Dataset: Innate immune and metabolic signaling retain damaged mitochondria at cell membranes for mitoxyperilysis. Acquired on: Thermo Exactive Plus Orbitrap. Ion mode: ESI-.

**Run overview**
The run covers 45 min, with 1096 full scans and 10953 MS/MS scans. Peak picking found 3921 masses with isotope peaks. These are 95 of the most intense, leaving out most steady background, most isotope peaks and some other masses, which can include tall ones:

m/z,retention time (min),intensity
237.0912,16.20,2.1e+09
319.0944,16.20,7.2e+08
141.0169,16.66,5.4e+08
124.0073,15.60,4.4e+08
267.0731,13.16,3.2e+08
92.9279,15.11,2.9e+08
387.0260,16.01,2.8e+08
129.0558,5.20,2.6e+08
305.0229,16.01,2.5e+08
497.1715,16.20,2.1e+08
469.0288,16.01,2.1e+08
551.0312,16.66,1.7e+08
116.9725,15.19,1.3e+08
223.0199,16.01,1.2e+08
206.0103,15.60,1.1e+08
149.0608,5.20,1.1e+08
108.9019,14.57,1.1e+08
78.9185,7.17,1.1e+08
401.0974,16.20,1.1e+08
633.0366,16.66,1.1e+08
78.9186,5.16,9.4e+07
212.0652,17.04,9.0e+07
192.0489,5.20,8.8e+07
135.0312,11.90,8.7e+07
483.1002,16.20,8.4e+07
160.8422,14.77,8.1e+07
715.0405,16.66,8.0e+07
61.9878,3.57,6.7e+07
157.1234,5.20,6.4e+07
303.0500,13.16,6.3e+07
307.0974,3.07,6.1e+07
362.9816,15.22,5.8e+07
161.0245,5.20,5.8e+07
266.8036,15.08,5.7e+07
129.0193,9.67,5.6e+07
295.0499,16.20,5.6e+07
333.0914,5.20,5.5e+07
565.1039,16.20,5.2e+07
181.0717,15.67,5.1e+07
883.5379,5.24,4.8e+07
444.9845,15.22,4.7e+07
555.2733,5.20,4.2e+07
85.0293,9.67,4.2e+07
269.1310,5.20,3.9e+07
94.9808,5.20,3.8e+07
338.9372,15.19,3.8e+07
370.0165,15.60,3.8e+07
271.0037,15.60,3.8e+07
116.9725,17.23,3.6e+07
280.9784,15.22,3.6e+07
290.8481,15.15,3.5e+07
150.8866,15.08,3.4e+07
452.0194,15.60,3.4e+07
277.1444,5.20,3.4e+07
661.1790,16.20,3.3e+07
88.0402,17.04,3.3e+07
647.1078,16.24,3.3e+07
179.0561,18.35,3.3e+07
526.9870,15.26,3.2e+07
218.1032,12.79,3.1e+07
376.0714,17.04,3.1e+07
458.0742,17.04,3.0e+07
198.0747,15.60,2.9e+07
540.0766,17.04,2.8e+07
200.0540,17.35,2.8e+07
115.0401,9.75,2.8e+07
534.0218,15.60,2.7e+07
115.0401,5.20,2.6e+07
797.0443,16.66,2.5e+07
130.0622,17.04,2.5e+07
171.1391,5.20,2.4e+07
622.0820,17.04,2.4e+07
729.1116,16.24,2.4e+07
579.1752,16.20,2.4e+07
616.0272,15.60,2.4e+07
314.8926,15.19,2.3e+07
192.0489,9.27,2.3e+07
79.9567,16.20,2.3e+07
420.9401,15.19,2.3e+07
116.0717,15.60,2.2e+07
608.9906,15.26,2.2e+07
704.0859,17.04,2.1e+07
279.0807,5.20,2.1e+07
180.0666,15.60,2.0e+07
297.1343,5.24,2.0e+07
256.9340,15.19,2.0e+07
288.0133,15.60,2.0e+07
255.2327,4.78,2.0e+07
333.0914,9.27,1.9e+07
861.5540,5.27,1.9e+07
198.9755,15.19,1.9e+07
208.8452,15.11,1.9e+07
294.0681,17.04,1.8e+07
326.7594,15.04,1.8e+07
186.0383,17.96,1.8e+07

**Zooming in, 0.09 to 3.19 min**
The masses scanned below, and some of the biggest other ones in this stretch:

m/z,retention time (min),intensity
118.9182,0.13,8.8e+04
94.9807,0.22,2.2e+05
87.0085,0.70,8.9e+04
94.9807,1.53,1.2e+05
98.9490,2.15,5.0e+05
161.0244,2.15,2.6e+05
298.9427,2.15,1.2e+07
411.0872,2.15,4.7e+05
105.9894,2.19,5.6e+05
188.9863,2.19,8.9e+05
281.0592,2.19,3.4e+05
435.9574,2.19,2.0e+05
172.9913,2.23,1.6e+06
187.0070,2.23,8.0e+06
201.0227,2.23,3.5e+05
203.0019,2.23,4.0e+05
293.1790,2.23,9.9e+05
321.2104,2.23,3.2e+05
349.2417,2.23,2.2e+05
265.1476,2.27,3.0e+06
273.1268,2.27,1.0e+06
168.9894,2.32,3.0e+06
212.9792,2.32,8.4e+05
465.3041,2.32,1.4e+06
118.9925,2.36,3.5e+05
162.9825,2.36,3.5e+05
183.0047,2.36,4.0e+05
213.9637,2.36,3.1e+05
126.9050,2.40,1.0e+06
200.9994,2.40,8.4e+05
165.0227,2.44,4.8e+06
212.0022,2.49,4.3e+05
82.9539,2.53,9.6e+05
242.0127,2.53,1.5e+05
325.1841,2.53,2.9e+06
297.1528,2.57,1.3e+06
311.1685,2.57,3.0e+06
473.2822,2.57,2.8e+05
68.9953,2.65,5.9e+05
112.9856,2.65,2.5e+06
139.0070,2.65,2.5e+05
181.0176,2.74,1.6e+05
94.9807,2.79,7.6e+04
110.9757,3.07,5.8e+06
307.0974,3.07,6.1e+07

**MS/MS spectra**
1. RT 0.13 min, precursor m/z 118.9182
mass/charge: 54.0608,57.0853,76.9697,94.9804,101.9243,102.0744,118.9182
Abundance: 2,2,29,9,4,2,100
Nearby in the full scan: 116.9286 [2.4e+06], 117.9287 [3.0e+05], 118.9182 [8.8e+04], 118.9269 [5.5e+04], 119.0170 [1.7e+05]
Likely inorganic or metal-containing ion. Confidence 0.65. The spectrum may be mixed.

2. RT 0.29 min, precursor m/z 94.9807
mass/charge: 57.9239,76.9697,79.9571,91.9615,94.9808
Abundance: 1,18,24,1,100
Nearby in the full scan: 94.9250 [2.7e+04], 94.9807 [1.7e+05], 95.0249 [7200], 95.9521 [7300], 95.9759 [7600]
CH3O3S-; most likely CH4O3S as [M-H]-. No structure assigned. Confidence 0.95.
Structure candidates for CH4O3S [M-H]-, most likely first:
- Methanesulfonic acid, CS(=O)(=O)O (0.41)
- C=S(=O)(O)O (0.11)
- O=[SH](O)=CO (0.04)
- something else (0.44)
Assigned peaks:
- m/z 94.9808 CH3O3S- (precursor)
- m/z 76.9697 CHO2S-

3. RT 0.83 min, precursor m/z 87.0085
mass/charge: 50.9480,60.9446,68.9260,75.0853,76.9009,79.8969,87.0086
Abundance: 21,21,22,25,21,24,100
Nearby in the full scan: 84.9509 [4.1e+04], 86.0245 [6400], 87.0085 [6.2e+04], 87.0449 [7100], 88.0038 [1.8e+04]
Likely inorganic or metal-containing ion. Confidence 0.65.

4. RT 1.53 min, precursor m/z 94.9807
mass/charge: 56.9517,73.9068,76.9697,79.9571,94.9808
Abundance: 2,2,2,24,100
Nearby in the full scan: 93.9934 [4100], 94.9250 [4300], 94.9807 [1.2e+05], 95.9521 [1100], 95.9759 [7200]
CH3O3S-; most likely CH4O3S as [M-H]-. No structure assigned. Confidence 0.98. Class: Organic sulfonic acids and derivatives.
Structure candidates for CH4O3S [M-H]-, most likely first:
- Methanesulfonic acid, CS(=O)(=O)O (0.46)
- methanesulfinoperoxoic acid, CS(=O)OO (0.12)
- C=S(=O)(O)O (0.04)
- something else (0.38)
Assigned peaks:
- m/z 94.9808 CH3O3S- (precursor)
- m/z 76.9697 CHO2S-

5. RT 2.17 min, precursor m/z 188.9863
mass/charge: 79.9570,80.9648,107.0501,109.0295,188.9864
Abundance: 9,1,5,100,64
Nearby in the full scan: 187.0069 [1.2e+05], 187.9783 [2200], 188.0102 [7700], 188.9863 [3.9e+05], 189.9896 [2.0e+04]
C6H5O5S-; most likely C6H6O5S as [M-H]-. No structure assigned. Confidence 1.00.
Structure candidates for C6H6O5S [M-H]-, most likely first:
- Pyrocatechol sulfate, O=S(=O)(O)Oc1ccccc1O (0.21)
- Quinol sulfate, O=S(=O)(O)Oc1ccc(O)cc1 (0.05)
- something else (0.74)
Assigned peaks:
- m/z 188.9864 C6H5O5S- (precursor)
- m/z 109.0295 C6H5O2-

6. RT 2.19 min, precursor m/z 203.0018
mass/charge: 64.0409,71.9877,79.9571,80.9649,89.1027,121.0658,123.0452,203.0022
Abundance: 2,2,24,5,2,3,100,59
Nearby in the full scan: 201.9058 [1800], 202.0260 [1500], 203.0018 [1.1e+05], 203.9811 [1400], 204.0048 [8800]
C7H7O5S-; most likely C7H8O5S as [M-H]-. No structure assigned. Confidence 1.00. Class: Organic sulfuric acids and derivatives.
Assigned peaks:
- m/z 203.0022 C7H7O5S- (precursor)
- m/z 123.0452 C7H7O2-
- m/z 80.9649 HO3S-

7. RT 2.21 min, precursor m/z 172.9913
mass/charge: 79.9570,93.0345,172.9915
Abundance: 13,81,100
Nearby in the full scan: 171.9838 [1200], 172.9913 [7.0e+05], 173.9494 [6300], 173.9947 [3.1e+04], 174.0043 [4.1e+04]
[M-H]- of C6H6O4S: Phenylsulfate, O=S(=O)(O)Oc1ccccc1. Confidence 0.91. Class: Organic sulfuric acids and derivatives.
Structure candidates for C6H6O4S [M-H]-, most likely first:
- Phenylsulfate, O=S(=O)(O)Oc1ccccc1 (0.91)
- something else (0.09)
Assigned peaks:
- m/z 172.9915 C6H5O4S- (precursor)
- m/z 93.0345 C6H5O-

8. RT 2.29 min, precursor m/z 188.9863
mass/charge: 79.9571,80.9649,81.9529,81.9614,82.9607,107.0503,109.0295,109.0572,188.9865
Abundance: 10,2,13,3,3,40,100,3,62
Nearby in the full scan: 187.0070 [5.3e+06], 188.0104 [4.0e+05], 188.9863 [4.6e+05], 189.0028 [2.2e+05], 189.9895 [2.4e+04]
C6H5O5S-; most likely C6H6O5S as [M-H]-. No structure assigned. Confidence 1.00.
Structure candidates for C6H6O5S [M-H]-, most likely first:
- Pyrocatechol sulfate, O=S(=O)(O)Oc1ccccc1O (0.45)
- Quinol sulfate, O=S(=O)(O)Oc1ccc(O)cc1 (0.05)
- 2,6-dioxocyclohex-3-ene-1-sulfonic acid, O=C1C=CCC(=O)C1S(=O)(=O)O (0.03)
- something else (0.47)
Assigned peaks:
- m/z 188.9865 C6H5O5S- (precursor)
- m/z 109.0295 C6H5O2-

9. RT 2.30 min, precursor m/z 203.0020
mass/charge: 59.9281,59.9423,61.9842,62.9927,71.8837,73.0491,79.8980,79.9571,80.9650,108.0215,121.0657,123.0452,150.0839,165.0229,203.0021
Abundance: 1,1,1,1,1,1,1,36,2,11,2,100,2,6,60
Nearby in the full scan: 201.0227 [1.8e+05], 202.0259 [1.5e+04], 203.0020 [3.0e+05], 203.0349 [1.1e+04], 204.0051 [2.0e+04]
C7H7O5S-; most likely C7H8O5S as [M-H]-. No structure assigned. Confidence 0.98. Class: Organic sulfuric acids and derivatives.
Structure candidates for C7H8O5S [M-H]-, most likely first:
- [3-(hydroxymethyl)phenyl] hydrogen sulfate, O=S(=O)(O)Oc1cccc(CO)c1 (in silico) (0.07)
- O=S(=O)(O)Oc1ccccc1CO (in silico) (0.06)
- [4-(hydroxymethyl)phenyl] hydrogen sulfate, O=S(=O)(O)Oc1ccc(CO)cc1 (in silico) (0.03)
- something else (0.84)
Assigned peaks:
- m/z 203.0021 C7H7O5S- (precursor)
- m/z 123.0452 C7H7O2-
- m/z 108.0215 C6H4O2-•

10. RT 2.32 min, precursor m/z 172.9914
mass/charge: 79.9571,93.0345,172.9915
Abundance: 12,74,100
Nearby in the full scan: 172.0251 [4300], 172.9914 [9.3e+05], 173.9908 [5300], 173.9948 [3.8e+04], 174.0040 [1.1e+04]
[M-H]- of C6H6O4S: Phenylsulfate, O=S(=O)(O)Oc1ccccc1. Confidence 0.91. Class: Organic sulfuric acids and derivatives.
Structure candidates for C6H6O4S [M-H]-, most likely first:
- Phenylsulfate, O=S(=O)(O)Oc1ccccc1 (0.91)
- something else (0.09)
Assigned peaks:
- m/z 172.9915 C6H5O4S- (precursor)
- m/z 93.0345 C6H5O-

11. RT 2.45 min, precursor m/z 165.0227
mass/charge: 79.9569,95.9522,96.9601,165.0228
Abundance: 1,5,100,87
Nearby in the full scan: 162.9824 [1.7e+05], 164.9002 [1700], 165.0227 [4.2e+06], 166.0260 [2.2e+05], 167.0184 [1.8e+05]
C5H9O4S-; most likely C5H10O4S as [M-H]-. No structure assigned. Confidence 0.98. Class: Organic sulfuric acids and derivatives.
Structure candidates for C5H10O4S [M-H]-, most likely first:
- [(3-methylbut-2-en-1-yl)oxy]sulfonic acid, CC(C)=CCOS(=O)(=O)O (0.16)
- pent-2-enyl hydrogen sulfate, CCC=CCOS(=O)(=O)O (in silico) (0.03)
- something else (0.81)
Assigned peaks:
- m/z 165.0228 C5H9O4S- (precursor)
- m/z 96.9601 HO4S-

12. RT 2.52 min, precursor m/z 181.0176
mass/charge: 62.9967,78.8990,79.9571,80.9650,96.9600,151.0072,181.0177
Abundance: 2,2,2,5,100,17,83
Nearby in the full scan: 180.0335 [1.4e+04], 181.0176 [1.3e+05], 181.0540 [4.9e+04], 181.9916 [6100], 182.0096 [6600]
C5H9O5S-; most likely C5H10O5S as [M-H]-. No structure assigned. Confidence 0.81.
Assigned peaks:
- m/z 181.0177 C5H9O5S- (precursor)
- m/z 151.0072 C4H7O4S-
- m/z 96.9600 HO4S-
- m/z 80.9650 HO3S-

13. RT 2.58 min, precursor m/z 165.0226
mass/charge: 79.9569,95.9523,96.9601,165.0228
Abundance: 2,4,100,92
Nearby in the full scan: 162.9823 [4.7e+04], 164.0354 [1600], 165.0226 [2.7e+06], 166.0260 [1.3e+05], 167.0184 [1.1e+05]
C5H9O4S-; most likely C5H10O4S as [M-H]-. No structure assigned. Confidence 0.99. Class: Organic sulfuric acids and derivatives.
Structure candidates for C5H10O4S [M-H]-, most likely first:
- [(3-methylbut-2-en-1-yl)oxy]sulfonic acid, CC(C)=CCOS(=O)(=O)O (0.16)
- pent-2-enyl hydrogen sulfate, CCC=CCOS(=O)(=O)O (in silico) (0.03)
- something else (0.81)
Assigned peaks:
- m/z 165.0228 C5H9O4S- (precursor)
- m/z 96.9601 HO4S-

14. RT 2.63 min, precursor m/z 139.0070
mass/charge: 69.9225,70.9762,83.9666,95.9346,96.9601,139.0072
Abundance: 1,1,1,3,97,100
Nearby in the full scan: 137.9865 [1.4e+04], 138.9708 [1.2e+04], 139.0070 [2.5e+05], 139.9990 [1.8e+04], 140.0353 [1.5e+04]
Ion formula C3H7O4S-; adduct and structure open. This scan alone may not settle the call. Confidence 0.96.
Structure candidates for C3H8O4S [M-H]-, most likely first:
- propyl hydrogen sulfate, CCCOS(=O)(=O)O (0.11)
- propan-2-yl hydrogen sulfate, CC(C)OS(=O)(=O)O (0.07)
- 3-hydroxypropane-1-sulfonic acid, O=S(=O)(O)CCCO (0.03)
- something else (0.79)
Assigned peaks:
- m/z 139.0072 C3H7O4S- (precursor)
- m/z 96.9601 HO4S-

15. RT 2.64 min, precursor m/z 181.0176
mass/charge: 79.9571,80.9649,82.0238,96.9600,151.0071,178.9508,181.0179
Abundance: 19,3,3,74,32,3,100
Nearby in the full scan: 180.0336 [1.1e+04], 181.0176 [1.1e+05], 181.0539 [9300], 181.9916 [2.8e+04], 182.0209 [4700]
C5H9O5S-; most likely C5H10O5S as [M-H]-. No structure assigned. Confidence 0.99. Class: Organic sulfuric acids and derivatives.
Structure candidates for C5H10O5S [M-H]-, most likely first:
- CC1(COS(=O)(=O)O)COC1 (in silico) (0.11)
- (5-methyl-2,2-dioxo-1,3,2-dioxathian-5-yl)methanol, CC1(CO)COS(=O)(=O)OC1 (0.07)
- something else (0.82)
Assigned peaks:
- m/z 181.0179 C5H9O5S- (precursor)
- m/z 151.0071 C4H7O4S-
- m/z 96.9600 HO4S-
- m/z 80.9649 HO3S-

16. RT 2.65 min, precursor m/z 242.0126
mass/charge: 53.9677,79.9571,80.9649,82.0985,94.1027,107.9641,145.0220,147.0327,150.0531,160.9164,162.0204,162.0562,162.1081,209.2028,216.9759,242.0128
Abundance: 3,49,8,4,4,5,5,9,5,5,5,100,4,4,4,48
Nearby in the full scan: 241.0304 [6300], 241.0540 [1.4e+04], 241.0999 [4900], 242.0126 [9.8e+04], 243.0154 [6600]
C9H8NO5S-; most likely C9H9NO5S as [M-H]-. No structure assigned. Confidence 0.96. Class: Organic sulfuric acids and derivatives.
Structure candidates for C9H9NO5S [M-H]-, most likely first:
- (6-methoxy-1H-indol-5-yl) hydrogen sulfate, COc1cc2[nH]ccc2cc1OS(=O)(=O)O (0.19)
- Cn1ccc2cc(OS(=O)(=O)O)c(O)cc21 (in silico) (0.07)
- something else (0.74)
Assigned peaks:
- m/z 242.0128 C9H8NO5S- (precursor)
- m/z 162.0562 C9H8NO2-
- m/z 80.9649 HO3S-

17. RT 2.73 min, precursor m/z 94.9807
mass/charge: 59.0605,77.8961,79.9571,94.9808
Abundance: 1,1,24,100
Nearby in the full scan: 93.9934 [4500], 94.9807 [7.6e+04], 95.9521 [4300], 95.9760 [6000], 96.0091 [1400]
Tentatively Methanesulfonic acid, CS(=O)(=O)O (CH4O3S, [M-H]-). Confidence 0.60. Class: Organic sulfonic acids and derivatives.
Structure candidates for CH4O3S [M-H]-, most likely first:
- Methanesulfonic acid, CS(=O)(=O)O (0.60)
- methyl hydrogen sulfite, COS(=O)O (0.03)
- methanesulfinoperoxoic acid, CS(=O)OO (0.03)
- something else (0.34)

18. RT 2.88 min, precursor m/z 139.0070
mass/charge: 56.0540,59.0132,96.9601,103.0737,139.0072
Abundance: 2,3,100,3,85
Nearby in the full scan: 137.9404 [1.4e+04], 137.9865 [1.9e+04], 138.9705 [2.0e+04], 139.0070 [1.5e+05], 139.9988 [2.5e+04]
C3H7O4S-; most likely C3H8O4S as [M-H]-. No structure assigned. Confidence 0.92. Class: Organic sulfuric acids and derivatives. This scan alone may not settle the call.
Structure candidates for C3H8O4S [M-H]-, most likely first:
- propan-2-yl hydrogen sulfate, CC(C)OS(=O)(=O)O (0.24)
- propyl hydrogen sulfate, CCCOS(=O)(=O)O (0.17)
- something else (0.59)
Assigned peaks:
- m/z 139.0072 C3H7O4S- (precursor)
- m/z 96.9601 HO4S-

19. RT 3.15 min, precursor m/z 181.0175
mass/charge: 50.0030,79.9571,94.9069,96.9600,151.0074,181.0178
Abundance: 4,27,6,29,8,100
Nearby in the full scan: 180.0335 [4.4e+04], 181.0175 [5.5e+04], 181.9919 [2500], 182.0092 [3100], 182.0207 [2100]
C5H9O5S-; most likely C5H10O5S as [M-H]-. No structure assigned. Confidence 0.88.
Structure candidates for C5H10O5S [M-H]-, most likely first:
- CC1OC1(C)COS(=O)(=O)O (in silico) (0.06)
- [(oxolan-2-yl)methoxy]sulfonic acid, O=S(=O)(O)OCC1CCCO1 (0.06)
- something else (0.88)
Assigned peaks:
- m/z 181.0178 C5H9O5S- (precursor)
- m/z 151.0074 C4H7O4S-
- m/z 96.9600 HO4S-

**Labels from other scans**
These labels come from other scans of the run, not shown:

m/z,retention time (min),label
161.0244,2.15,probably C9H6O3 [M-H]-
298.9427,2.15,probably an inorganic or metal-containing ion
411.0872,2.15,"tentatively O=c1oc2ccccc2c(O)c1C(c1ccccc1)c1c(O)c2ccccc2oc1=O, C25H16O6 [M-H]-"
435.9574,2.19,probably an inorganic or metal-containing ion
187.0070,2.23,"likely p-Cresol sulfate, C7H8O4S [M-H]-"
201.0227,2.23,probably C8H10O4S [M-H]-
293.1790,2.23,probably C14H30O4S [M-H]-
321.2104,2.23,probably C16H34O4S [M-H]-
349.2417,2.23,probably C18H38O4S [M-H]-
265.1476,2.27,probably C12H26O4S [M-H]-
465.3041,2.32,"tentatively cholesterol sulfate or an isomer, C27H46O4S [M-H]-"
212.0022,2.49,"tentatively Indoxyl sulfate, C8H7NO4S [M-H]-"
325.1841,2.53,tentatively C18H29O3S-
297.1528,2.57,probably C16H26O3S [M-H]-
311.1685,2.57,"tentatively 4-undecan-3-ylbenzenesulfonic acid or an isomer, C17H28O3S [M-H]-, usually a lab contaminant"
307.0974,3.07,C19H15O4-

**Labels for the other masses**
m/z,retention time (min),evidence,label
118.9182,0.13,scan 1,probably an inorganic or metal-containing ion
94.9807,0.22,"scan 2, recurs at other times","probably CH4O3S [M-H]- (perhaps background, or a peak's tail)"
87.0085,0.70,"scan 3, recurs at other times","probably an inorganic or metal-containing ion (perhaps background, or a peak's tail)"
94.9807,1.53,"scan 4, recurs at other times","probably CH4O3S [M-H]- (perhaps background, or a peak's tail)"
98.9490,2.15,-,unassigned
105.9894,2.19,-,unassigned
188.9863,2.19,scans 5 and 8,probably C6H6O5S [M-H]-
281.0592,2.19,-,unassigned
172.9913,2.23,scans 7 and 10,"Phenylsulfate, C6H6O4S [M-H]-"
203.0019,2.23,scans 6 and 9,probably C7H8O5S [M-H]-
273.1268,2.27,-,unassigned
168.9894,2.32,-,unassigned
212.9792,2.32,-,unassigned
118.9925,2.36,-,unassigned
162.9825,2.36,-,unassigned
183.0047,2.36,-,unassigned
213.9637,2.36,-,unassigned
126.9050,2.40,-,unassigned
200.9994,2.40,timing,probably [M+Cl]- of the molecule that gives 165.0227 (C5H10O4S)
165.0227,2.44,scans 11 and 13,probably C5H10O4S [M-H]-
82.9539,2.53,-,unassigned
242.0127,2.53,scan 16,probably C9H9NO5S [M-H]-
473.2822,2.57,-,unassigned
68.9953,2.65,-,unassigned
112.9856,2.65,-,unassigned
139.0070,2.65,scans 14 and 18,probably C3H8O4S [M-H]-
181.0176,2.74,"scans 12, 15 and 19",probably C5H10O5S [M-H]-
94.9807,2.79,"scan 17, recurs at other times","tentatively Methanesulfonic acid, CH4O3S [M-H]-, usually a lab contaminant (perhaps background, or a peak's tail)"
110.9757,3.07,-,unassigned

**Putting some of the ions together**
- At 2.44 min, 2 masses probably come from one molecule, C5H10O4S: 165.0227 [M-H]- and 200.9994 [M+Cl]-.